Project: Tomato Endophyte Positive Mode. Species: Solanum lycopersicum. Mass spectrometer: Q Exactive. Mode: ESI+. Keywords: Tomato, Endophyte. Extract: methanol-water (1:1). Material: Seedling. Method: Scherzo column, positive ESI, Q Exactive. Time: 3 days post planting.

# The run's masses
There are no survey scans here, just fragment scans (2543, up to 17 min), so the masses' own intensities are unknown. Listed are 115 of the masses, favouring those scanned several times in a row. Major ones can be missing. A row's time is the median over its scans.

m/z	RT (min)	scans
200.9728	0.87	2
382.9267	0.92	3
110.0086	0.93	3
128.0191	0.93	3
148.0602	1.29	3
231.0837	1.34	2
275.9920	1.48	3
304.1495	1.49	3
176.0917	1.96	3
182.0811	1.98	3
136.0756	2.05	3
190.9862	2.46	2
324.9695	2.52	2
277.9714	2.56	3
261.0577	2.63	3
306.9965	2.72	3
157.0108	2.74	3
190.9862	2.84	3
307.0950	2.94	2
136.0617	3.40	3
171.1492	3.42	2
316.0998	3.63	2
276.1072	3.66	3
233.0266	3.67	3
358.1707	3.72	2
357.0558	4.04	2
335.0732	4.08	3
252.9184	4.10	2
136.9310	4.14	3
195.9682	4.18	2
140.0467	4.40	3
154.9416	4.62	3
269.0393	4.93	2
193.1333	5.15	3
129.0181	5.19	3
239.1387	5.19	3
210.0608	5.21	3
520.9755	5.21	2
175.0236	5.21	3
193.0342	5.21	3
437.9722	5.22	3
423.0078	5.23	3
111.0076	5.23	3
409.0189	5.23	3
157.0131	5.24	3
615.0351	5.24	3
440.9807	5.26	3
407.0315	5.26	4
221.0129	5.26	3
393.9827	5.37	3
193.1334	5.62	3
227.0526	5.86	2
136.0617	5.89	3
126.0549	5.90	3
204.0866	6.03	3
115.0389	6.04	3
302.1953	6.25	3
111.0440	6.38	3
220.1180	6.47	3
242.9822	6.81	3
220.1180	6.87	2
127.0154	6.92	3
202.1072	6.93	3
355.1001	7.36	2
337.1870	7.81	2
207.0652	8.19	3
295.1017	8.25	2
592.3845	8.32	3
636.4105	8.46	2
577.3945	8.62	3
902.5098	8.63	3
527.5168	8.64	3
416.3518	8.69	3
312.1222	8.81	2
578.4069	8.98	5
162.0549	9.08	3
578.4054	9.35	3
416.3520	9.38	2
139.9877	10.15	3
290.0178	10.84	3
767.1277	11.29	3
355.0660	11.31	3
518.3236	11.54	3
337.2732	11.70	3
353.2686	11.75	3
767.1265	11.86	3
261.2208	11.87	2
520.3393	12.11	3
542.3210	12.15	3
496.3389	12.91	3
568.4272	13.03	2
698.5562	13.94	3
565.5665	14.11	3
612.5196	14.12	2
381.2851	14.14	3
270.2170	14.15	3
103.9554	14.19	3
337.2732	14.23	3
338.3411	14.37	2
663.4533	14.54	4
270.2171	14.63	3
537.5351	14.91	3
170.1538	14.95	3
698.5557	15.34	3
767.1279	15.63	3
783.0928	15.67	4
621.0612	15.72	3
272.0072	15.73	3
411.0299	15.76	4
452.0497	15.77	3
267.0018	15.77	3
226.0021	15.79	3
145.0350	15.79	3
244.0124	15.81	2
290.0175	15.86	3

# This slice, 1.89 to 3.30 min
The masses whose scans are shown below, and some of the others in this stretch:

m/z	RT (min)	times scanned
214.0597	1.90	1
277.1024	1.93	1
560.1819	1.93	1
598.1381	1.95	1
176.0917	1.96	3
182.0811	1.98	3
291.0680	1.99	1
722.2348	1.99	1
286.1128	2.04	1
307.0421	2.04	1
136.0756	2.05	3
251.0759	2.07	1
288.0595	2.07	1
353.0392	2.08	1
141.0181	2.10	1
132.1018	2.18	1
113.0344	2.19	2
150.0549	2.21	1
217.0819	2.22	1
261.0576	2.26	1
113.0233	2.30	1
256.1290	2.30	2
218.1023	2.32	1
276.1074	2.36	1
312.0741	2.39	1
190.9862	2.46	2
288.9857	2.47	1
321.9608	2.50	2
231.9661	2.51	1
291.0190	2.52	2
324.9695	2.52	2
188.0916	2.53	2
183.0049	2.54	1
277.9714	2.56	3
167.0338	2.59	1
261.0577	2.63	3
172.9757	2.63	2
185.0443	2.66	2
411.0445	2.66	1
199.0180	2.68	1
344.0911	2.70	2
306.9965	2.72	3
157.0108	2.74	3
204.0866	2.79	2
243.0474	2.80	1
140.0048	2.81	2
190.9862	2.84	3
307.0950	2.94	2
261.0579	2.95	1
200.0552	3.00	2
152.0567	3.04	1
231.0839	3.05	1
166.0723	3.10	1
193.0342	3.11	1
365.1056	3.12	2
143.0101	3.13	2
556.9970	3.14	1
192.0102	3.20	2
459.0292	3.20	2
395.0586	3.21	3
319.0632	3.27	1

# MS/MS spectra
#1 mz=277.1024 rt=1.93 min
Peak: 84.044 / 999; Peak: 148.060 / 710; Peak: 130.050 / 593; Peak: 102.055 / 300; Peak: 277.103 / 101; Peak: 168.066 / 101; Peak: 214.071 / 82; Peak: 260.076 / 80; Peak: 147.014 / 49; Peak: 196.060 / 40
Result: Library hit: .gamma.-Glutamyl-L-glutamic Acid; C10H16N2O7; [M+H]+; NC(CCC(=O)NC(CCC(=O)O)C(=O)O)C(=O)O. Class: Organic acids and derivatives / Carboxylic acids and derivatives.
Fragment ions:
  84.044 C4H6NO+
  102.055 C4H8NO2+ (*CCC(N)C(=O)O)
  130.050 C5H8NO3+ (*C(=O)CCC(N)C(=O)O)
  148.060 C5H10NO4+ (*NC(CCC(=O)O)C(=O)O)
  168.066 C8H10NO3+
  196.060 C9H10NO4+
  214.071 C9H12NO5+
  260.076 C10H14NO7+
  277.103 C10H17N2O7+ precursor

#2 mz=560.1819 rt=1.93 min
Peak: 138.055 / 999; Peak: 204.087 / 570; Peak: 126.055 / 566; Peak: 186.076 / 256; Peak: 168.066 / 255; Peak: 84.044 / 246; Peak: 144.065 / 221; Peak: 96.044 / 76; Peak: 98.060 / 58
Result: Ion formula C20H34NO17+; adduct and structure open. Estimated probability 0.99. Class: Organooxygen compounds.
Fragment ions:
  84.044 C4H6NO+
  96.044 C5H6NO+
  98.060 C5H8NO+
  126.055 C6H8NO2+
  138.055 C7H8NO2+
  144.065 C6H10NO3+
  168.066 C8H10NO3+
  186.076 C8H12NO4+
  204.087 C8H14NO5+

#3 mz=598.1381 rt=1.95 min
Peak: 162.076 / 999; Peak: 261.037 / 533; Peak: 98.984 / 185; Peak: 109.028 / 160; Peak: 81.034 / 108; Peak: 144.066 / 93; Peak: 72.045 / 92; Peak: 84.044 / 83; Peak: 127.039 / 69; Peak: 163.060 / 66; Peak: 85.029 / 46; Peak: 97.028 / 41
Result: Ion formula C18H33NO19P+; adduct and structure open. Estimated probability 0.94. Class: Organooxygen compounds.
Fragment ions:
  72.045 C3H6NO+
  81.034 C5H5O+
  84.044 C4H6NO+
  85.029 C4H5O2+
  97.028 C5H5O2+
  98.984 H4O4P+
  109.028 C6H5O2+
  127.039 C6H7O3+
  144.066 C6H10NO3+
  162.076 C6H12NO4+
  163.060 C6H11O5+
  261.037 C6H14O9P+

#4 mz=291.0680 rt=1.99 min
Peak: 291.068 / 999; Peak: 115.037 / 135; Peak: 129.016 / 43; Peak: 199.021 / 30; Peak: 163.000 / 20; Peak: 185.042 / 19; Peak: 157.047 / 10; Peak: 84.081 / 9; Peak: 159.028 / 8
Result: Ion C9H16NaO9+, likely [M+Na]+ of C9H16O9; structure open. Estimated probability 0.96.
Fragment ions:
  115.037 C3H8NaO3+
  129.016 C3H6NaO4+
  157.047 C5H10NaO4+
  159.028 C6H7O5+
  185.042 C6H10NaO5+
  199.021 C6H8NaO6+
  291.068 C9H16NaO9+ precursor
Chance of each structure for C9H16O9 [M+Na]+:
  O=C(O)C1OC(OCC(O)CO)C(O)C(O)C1O (in silico) (0.09)
  O=C(O)C1OC(OC(CO)CO)C(O)C(O)C1O (in silico) (0.08)
  something else (0.83)

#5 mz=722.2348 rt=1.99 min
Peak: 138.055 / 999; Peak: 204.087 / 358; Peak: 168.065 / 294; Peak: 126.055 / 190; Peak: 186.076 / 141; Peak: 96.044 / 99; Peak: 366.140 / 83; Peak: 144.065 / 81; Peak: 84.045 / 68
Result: Ion formula C26H44NO22+; adduct and structure open. Estimated probability 0.99. Class: Organooxygen compounds.
Fragment ions:
  84.045 C4H6NO+
  96.044 C5H6NO+
  126.055 C6H8NO2+
  138.055 C7H8NO2+
  144.065 C6H10NO3+
  168.065 C8H10NO3+
  186.076 C8H12NO4+
  204.087 C8H14NO5+
  366.140 C14H24NO10+

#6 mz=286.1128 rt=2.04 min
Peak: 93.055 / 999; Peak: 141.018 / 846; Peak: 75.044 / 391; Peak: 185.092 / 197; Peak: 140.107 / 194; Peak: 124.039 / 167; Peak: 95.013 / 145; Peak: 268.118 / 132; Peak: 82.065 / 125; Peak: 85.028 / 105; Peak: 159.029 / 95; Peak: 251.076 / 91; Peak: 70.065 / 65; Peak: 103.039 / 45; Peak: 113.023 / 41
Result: Elutes with scan 4, and the two masses fit one molecule, C9H16O9, as [M+Na]+ there and [M+NH4]+ here. That would make the ion C9H20NO9+.
Fragment ions:
  75.044 C3H7O2+
  85.028 C4H5O2+
  93.055 C3H9O3+
  95.013 C5H3O2+
  103.039 C4H7O3+
  113.023 C5H5O3+
  141.018 C6H5O4+
  159.029 C6H7O5+
  251.076 C9H15O8+

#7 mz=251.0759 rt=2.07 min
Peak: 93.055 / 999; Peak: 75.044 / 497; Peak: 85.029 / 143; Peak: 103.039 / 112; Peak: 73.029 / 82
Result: Tentative composition C9H15O8+. Estimated probability 0.76.
Fragment ions:
  73.029 C3H5O2+
  75.044 C3H7O2+
  85.029 C4H5O2+
  93.055 C3H9O3+
  103.039 C4H7O3+
Chance of each structure for C9H14O8 [M+H]+:
  O=C1OC(C(O)CO)C(OCC(O)CO)=C1O (0.19)
  O=C1OC(C(O)CO)C(O)=C1OCC(O)CO (0.12)
  O=C1OC(C(CO)OCC(O)CO)C(O)=C1O (0.05)
  something else (0.64)

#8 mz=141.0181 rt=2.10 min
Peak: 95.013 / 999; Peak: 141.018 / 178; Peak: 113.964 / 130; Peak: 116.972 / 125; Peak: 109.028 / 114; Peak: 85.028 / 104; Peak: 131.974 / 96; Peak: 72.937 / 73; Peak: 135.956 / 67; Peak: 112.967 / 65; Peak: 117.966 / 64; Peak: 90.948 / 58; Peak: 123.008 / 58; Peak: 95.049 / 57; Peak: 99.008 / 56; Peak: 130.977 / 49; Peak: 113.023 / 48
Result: Tentative composition C6H5O4+. Possibly formed in the source. Estimated probability 0.83.
Fragment ions:
  85.028 C4H5O2+
  95.013 C5H3O2+
  99.008 C4H3O3+
  113.023 C5H5O3+
  141.018 C6H5O4+ precursor

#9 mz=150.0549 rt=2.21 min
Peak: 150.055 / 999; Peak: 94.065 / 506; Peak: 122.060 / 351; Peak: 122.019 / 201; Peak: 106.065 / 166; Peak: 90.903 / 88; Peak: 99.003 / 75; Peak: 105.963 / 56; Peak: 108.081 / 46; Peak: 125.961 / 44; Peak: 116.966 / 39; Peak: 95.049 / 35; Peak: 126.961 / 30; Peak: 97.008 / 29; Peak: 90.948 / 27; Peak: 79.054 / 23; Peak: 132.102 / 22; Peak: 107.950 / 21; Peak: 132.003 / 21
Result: Tentative composition C8H8NO2+. This spectrum alone may not be enough to confirm it. Estimated probability 0.73.
Fragment ions:
  79.054 C6H7+
  94.065 C6H8N+
  95.049 C6H7O+
  106.065 C7H8N+
  122.060 C7H8NO+
  150.055 C8H8NO2+ precursor

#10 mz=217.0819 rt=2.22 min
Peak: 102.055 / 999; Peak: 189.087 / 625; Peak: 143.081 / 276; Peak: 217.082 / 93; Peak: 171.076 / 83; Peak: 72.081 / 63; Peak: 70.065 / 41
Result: Ion C8H13N2O5+, likely [M+H]+ of C8H12N2O5; structure open. Estimated probability 0.86. Class: Carboxylic acids and derivatives.
Fragment ions:
  70.065 C4H8N+
  72.081 C4H10N+
  102.055 C4H8NO2+
  143.081 C6H11N2O2+
  171.076 C7H11N2O3+
  189.087 C7H13N2O4+
  217.082 C8H13N2O5+ precursor
Chance of each structure:
  2-[4-(carboxymethyl)-3-oxopiperazin-1-yl]acetic acid, O=C(O)CN1CCN(CC(=O)O)C(=O)C1 as [M+H]+ (0.22)
  Ethylenediaminetriacetic acid, O=C(O)CNCCN(CC(=O)O)CC(=O)O as [M+H-H2O]+ (0.11)
  something else (0.67)

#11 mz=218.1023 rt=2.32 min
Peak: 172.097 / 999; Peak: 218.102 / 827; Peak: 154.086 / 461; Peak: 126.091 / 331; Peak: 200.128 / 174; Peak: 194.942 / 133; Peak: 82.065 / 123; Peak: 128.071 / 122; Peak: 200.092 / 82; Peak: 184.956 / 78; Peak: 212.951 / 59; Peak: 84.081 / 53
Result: Ion C9H16NO5+, likely [M+H]+ of C9H15NO5; structure open. Estimated probability 0.96. Class: Carboxylic acids and derivatives.
Fragment ions:
  82.065 C5H8N+
  84.081 C5H10N+
  126.091 C7H12NO+
  128.071 C6H10NO2+
  154.086 C8H12NO2+
  172.097 C8H14NO3+
  200.092 C9H14NO4+
  218.102 C9H16NO5+ precursor
Chance of each structure for C9H15NO5 [M+H]+:
  6-amino-3,3-dimethyl-2-oxoheptanedioic acid, CC(C)(CCC(N)C(=O)O)C(=O)C(=O)O (0.12)
  NC(CCCCCC(=O)C(=O)O)C(=O)O (in silico) (0.08)
  2-amino-8-hydroxy-6,7-dioxononanoic acid, CC(O)C(=O)C(=O)CCCC(N)C(=O)O (0.05)
  something else (0.75)

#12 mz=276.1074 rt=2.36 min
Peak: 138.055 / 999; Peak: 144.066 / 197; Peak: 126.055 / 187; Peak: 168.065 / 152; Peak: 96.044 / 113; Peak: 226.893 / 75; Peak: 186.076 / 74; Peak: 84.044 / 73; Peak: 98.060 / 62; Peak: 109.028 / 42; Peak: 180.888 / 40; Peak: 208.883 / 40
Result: Tentatively N-Acetylmuramic Acid, CC(=O)NC1C(O)OC(CO)C(O)C1OC(C)C(=O)O (C11H19NO8, [M+H-H2O]+). Estimated probability 0.67. Class: Organooxygen compounds.
Fragment ions:
  84.044 C4H6NO+
  96.044 C5H6NO+
  98.060 C5H8NO+
  109.028 C6H5O2+
  126.055 C6H8NO2+
  138.055 C7H8NO2+
  144.066 C6H10NO3+
  168.065 C8H10NO3+
  186.076 C8H12NO4+
Chance of each structure:
  N-Acetylmuramic Acid, CC(=O)NC1C(O)OC(CO)C(O)C1OC(C)C(=O)O as [M+H-H2O]+ (0.67)
  CC(O)=NC1C2OCC(O2)C(O)C1OC(C)C(=O)O as [M+H]+ (0.13)
  something else (0.20)

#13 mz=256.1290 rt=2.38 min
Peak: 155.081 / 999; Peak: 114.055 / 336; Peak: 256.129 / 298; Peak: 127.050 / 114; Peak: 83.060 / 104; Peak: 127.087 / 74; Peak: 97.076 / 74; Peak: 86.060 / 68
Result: Ion formula C11H18N3O4+; adduct and structure open. Estimated probability 0.96. Class: Carboxylic acids and derivatives.
Fragment ions:
  83.060 C4H7N2+
  86.060 C4H8NO+
  97.076 C5H9N2+
  114.055 C5H8NO2+
  127.050 C5H7N2O2+
  127.087 C6H11N2O+
  155.081 C7H11N2O2+
  256.129 C11H18N3O4+ precursor

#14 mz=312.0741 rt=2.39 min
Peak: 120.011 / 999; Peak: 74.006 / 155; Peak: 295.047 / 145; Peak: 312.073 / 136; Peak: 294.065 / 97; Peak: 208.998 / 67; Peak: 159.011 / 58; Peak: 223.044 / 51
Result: Mass differences fit NH3 to 295.047. Formula candidates: C10H18NO8S+, score 0.41.

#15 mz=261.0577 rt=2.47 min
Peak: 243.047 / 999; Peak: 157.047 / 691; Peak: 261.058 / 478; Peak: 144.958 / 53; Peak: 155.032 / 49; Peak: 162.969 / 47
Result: Ion C8H14NaO8+, likely [M+Na]+ of C8H14O8; structure open. Estimated probability 0.99.
Fragment ions:
  155.032 C5H8NaO4+
  157.047 C5H10NaO4+
  243.047 C8H12NaO7+
  261.058 C8H14NaO8+ precursor
Chance of each structure for C8H14O8 [M+Na]+:
  3-Deoxy-manno-oct-2-ulosonic acid, O=C(O)C1(O)CC(O)C(O)C(C(O)CO)O1 (0.29)
  O=C(O)C1(O)CC(O)C(C(O)C(O)CO)O1 (0.04)
  CC(O)C(O)C(O)C(O)C(O)C(=O)C(=O)O (in silico) (0.03)
  something else (0.64)

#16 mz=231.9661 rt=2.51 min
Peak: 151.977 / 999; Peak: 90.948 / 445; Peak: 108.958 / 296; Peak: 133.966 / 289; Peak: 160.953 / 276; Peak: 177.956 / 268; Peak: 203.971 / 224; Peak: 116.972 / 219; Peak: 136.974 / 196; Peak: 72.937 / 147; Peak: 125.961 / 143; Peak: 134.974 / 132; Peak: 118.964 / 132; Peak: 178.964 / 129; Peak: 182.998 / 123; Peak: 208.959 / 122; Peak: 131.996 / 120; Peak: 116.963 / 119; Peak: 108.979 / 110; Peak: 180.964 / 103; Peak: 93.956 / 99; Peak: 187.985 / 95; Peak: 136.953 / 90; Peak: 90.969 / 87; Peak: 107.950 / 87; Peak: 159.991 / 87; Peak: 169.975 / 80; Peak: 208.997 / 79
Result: Likely inorganic or metal-containing ion. Estimated probability 0.80.

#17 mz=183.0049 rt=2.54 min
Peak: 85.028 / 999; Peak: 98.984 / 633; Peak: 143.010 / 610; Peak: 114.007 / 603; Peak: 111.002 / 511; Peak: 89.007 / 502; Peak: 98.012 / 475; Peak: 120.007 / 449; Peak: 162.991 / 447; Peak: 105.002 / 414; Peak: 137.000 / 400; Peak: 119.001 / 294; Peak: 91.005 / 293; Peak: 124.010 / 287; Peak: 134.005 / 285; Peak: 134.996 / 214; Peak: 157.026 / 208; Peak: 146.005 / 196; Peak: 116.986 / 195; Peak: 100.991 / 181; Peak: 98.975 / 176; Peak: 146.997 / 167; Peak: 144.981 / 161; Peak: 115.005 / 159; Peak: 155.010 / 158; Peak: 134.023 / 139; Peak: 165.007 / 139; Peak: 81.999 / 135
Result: Mass differences fit CO to 155.010, CH2O2 to 137.000, H3PO4 to 85.028. Fragments with one fitting formula: 85.028 C4H5O2+. Formula candidates: C4H8O6P+, score 0.13.

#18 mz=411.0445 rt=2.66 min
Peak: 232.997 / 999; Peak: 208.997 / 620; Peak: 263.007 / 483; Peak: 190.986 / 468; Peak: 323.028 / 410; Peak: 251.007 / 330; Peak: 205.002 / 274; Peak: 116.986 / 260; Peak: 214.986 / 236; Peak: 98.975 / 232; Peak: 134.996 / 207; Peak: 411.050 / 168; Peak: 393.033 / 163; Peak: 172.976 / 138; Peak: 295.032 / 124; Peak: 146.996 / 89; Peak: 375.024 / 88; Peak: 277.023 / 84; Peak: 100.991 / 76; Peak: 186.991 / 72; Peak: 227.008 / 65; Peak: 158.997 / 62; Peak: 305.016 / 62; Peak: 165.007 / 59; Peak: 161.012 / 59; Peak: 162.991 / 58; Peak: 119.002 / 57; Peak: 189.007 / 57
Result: Mass differences fit H2O to 393.033. Formula candidates: C11H15N4O11S+, score 0.25.

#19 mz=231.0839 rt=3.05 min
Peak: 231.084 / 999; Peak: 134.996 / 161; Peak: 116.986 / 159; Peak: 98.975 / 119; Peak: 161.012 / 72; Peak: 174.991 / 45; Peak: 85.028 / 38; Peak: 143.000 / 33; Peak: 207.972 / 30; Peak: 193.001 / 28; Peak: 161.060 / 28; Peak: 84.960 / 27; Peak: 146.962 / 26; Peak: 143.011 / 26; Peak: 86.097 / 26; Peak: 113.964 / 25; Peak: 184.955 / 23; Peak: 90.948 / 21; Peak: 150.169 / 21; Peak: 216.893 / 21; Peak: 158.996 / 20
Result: No annotation.

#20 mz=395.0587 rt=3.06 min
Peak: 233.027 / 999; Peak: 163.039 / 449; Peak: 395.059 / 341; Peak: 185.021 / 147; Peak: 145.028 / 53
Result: Tentatively 2-O-caffeoylglucaric acid, O=C(C=Cc1ccc(O)c(O)c1)OC(C(=O)O)C(O)C(O)C(O)C(=O)O (C15H16O11, [M+Na]+). Estimated probability 0.60. Class: Organooxygen compounds.
Fragment ions:
  145.028 C9H5O2+
  163.039 C9H7O3+
  185.021 C9H6NaO3+
  233.027 C6H10NaO8+
  395.059 C15H16NaO11+ precursor
Chance of each structure for C15H16O11 [M+Na]+:
  2-O-caffeoylglucaric acid, O=C(C=Cc1ccc(O)c(O)c1)OC(C(=O)O)C(O)C(O)C(O)C(=O)O (0.60)
  O=C(C=Cc1ccc(O)c(O)c1)OC(=O)C(O)C(O)C(O)C(O)C(=O)O (0.04)
  something else (0.36)

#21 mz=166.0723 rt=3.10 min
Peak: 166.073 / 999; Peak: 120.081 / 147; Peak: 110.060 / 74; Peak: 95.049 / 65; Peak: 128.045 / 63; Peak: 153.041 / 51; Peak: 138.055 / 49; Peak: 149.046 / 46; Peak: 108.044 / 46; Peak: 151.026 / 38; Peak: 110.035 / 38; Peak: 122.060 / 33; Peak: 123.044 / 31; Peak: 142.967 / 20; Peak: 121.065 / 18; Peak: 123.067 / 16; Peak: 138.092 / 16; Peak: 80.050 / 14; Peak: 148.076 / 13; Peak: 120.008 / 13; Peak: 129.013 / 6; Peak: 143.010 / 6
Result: Ion C6H8N5O+, likely [M+H]+ of C6H7N5O; structure open.

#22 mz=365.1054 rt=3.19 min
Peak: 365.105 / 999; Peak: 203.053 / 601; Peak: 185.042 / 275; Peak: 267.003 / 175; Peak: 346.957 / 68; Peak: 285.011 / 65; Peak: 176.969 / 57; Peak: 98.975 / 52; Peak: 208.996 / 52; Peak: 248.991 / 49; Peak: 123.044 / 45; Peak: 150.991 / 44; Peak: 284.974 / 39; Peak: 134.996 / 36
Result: Ion C12H22NaO11+, likely [M+Na]+ of C12H22O11; structure open. Estimated probability 0.74.
Fragment ions:
  123.044 C7H7O2+
  185.042 C6H10NaO5+
  203.053 C6H12NaO6+
  365.105 C12H22NaO11+ precursor

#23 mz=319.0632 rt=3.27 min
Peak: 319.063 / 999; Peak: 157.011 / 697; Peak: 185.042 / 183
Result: Tentative composition C10H16NaO10+. Another ion of the same compound would help confirm this. Estimated probability 0.72.
Fragment ions:
  157.011 C4H6NaO5+
  185.042 C6H10NaO5+
  319.063 C10H16NaO10+ precursor

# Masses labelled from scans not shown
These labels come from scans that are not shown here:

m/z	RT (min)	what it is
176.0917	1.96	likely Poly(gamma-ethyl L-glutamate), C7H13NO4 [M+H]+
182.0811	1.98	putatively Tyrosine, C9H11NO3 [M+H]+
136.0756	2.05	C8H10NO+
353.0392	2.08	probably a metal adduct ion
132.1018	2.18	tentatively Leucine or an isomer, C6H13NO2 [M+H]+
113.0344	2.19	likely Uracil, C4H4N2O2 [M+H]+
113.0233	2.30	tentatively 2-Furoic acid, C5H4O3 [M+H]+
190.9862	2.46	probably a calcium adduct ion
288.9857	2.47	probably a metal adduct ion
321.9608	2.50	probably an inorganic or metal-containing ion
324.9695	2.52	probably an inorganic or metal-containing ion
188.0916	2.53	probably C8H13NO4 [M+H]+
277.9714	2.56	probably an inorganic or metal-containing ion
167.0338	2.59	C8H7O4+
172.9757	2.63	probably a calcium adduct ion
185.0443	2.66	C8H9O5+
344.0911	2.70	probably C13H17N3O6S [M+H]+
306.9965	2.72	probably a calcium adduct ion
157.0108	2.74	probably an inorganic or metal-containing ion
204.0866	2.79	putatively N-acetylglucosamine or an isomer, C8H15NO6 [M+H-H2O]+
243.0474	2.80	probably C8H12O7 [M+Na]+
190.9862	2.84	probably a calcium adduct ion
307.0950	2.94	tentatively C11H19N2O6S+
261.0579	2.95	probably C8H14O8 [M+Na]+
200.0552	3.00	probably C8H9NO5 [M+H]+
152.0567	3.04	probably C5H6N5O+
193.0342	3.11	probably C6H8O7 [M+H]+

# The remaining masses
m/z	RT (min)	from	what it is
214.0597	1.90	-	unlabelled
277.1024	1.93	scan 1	putatively .gamma.-Glutamyl-L-glutamic Acid, C10H16N2O7 [M+H]+
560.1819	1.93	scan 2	C20H34NO17+
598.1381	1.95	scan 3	C18H33NO19P+
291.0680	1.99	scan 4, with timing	probably [M+Na]+ of the molecule that gives 286.1128 (C9H16O9)
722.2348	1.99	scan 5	C26H44NO22+
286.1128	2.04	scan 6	probably C9H16O9 [M+NH4]+
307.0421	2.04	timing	probably [M+K]+ of the molecule that gives 286.1128 (C9H16O9)
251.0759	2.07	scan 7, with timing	probably [M+H-H2O]+ of the molecule that gives 286.1128 (C9H16O9)
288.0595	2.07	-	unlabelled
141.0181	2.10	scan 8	tentatively C6H5O4+
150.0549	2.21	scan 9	tentatively C8H8NO2+
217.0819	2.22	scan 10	probably C8H12N2O5 [M+H]+
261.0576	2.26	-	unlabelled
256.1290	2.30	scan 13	C11H18N3O4+
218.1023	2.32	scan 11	probably C9H15NO5 [M+H]+
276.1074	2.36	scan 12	tentatively N-Acetylmuramic Acid, C11H19NO8 [M+H-H2O]+
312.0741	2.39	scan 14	unlabelled
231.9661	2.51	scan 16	probably an inorganic or metal-containing ion
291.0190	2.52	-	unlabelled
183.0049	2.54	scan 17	unlabelled
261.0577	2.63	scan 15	probably C8H14O8 [M+Na]+
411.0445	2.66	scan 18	unlabelled
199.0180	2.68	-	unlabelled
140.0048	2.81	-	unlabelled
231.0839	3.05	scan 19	unlabelled
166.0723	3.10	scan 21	probably C6H7N5O [M+H]+
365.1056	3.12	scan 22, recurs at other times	probably C12H22O11 [M+Na]+ (perhaps background, or a peak's tail)
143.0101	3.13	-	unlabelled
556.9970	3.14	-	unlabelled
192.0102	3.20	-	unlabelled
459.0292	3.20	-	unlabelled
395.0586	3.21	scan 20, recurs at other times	tentatively 2-O-caffeoylglucaric acid, C15H16O11 [M+Na]+ (perhaps background, or a peak's tail)
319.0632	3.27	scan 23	tentatively C10H16NaO10+

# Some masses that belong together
- At 2.04 min, 4 masses probably come from one molecule, C9H16O9: 286.1128 [M+NH4]+, 291.0680 [M+Na]+, 307.0421 [M+K]+ and 251.0759 [M+H-H2O]+.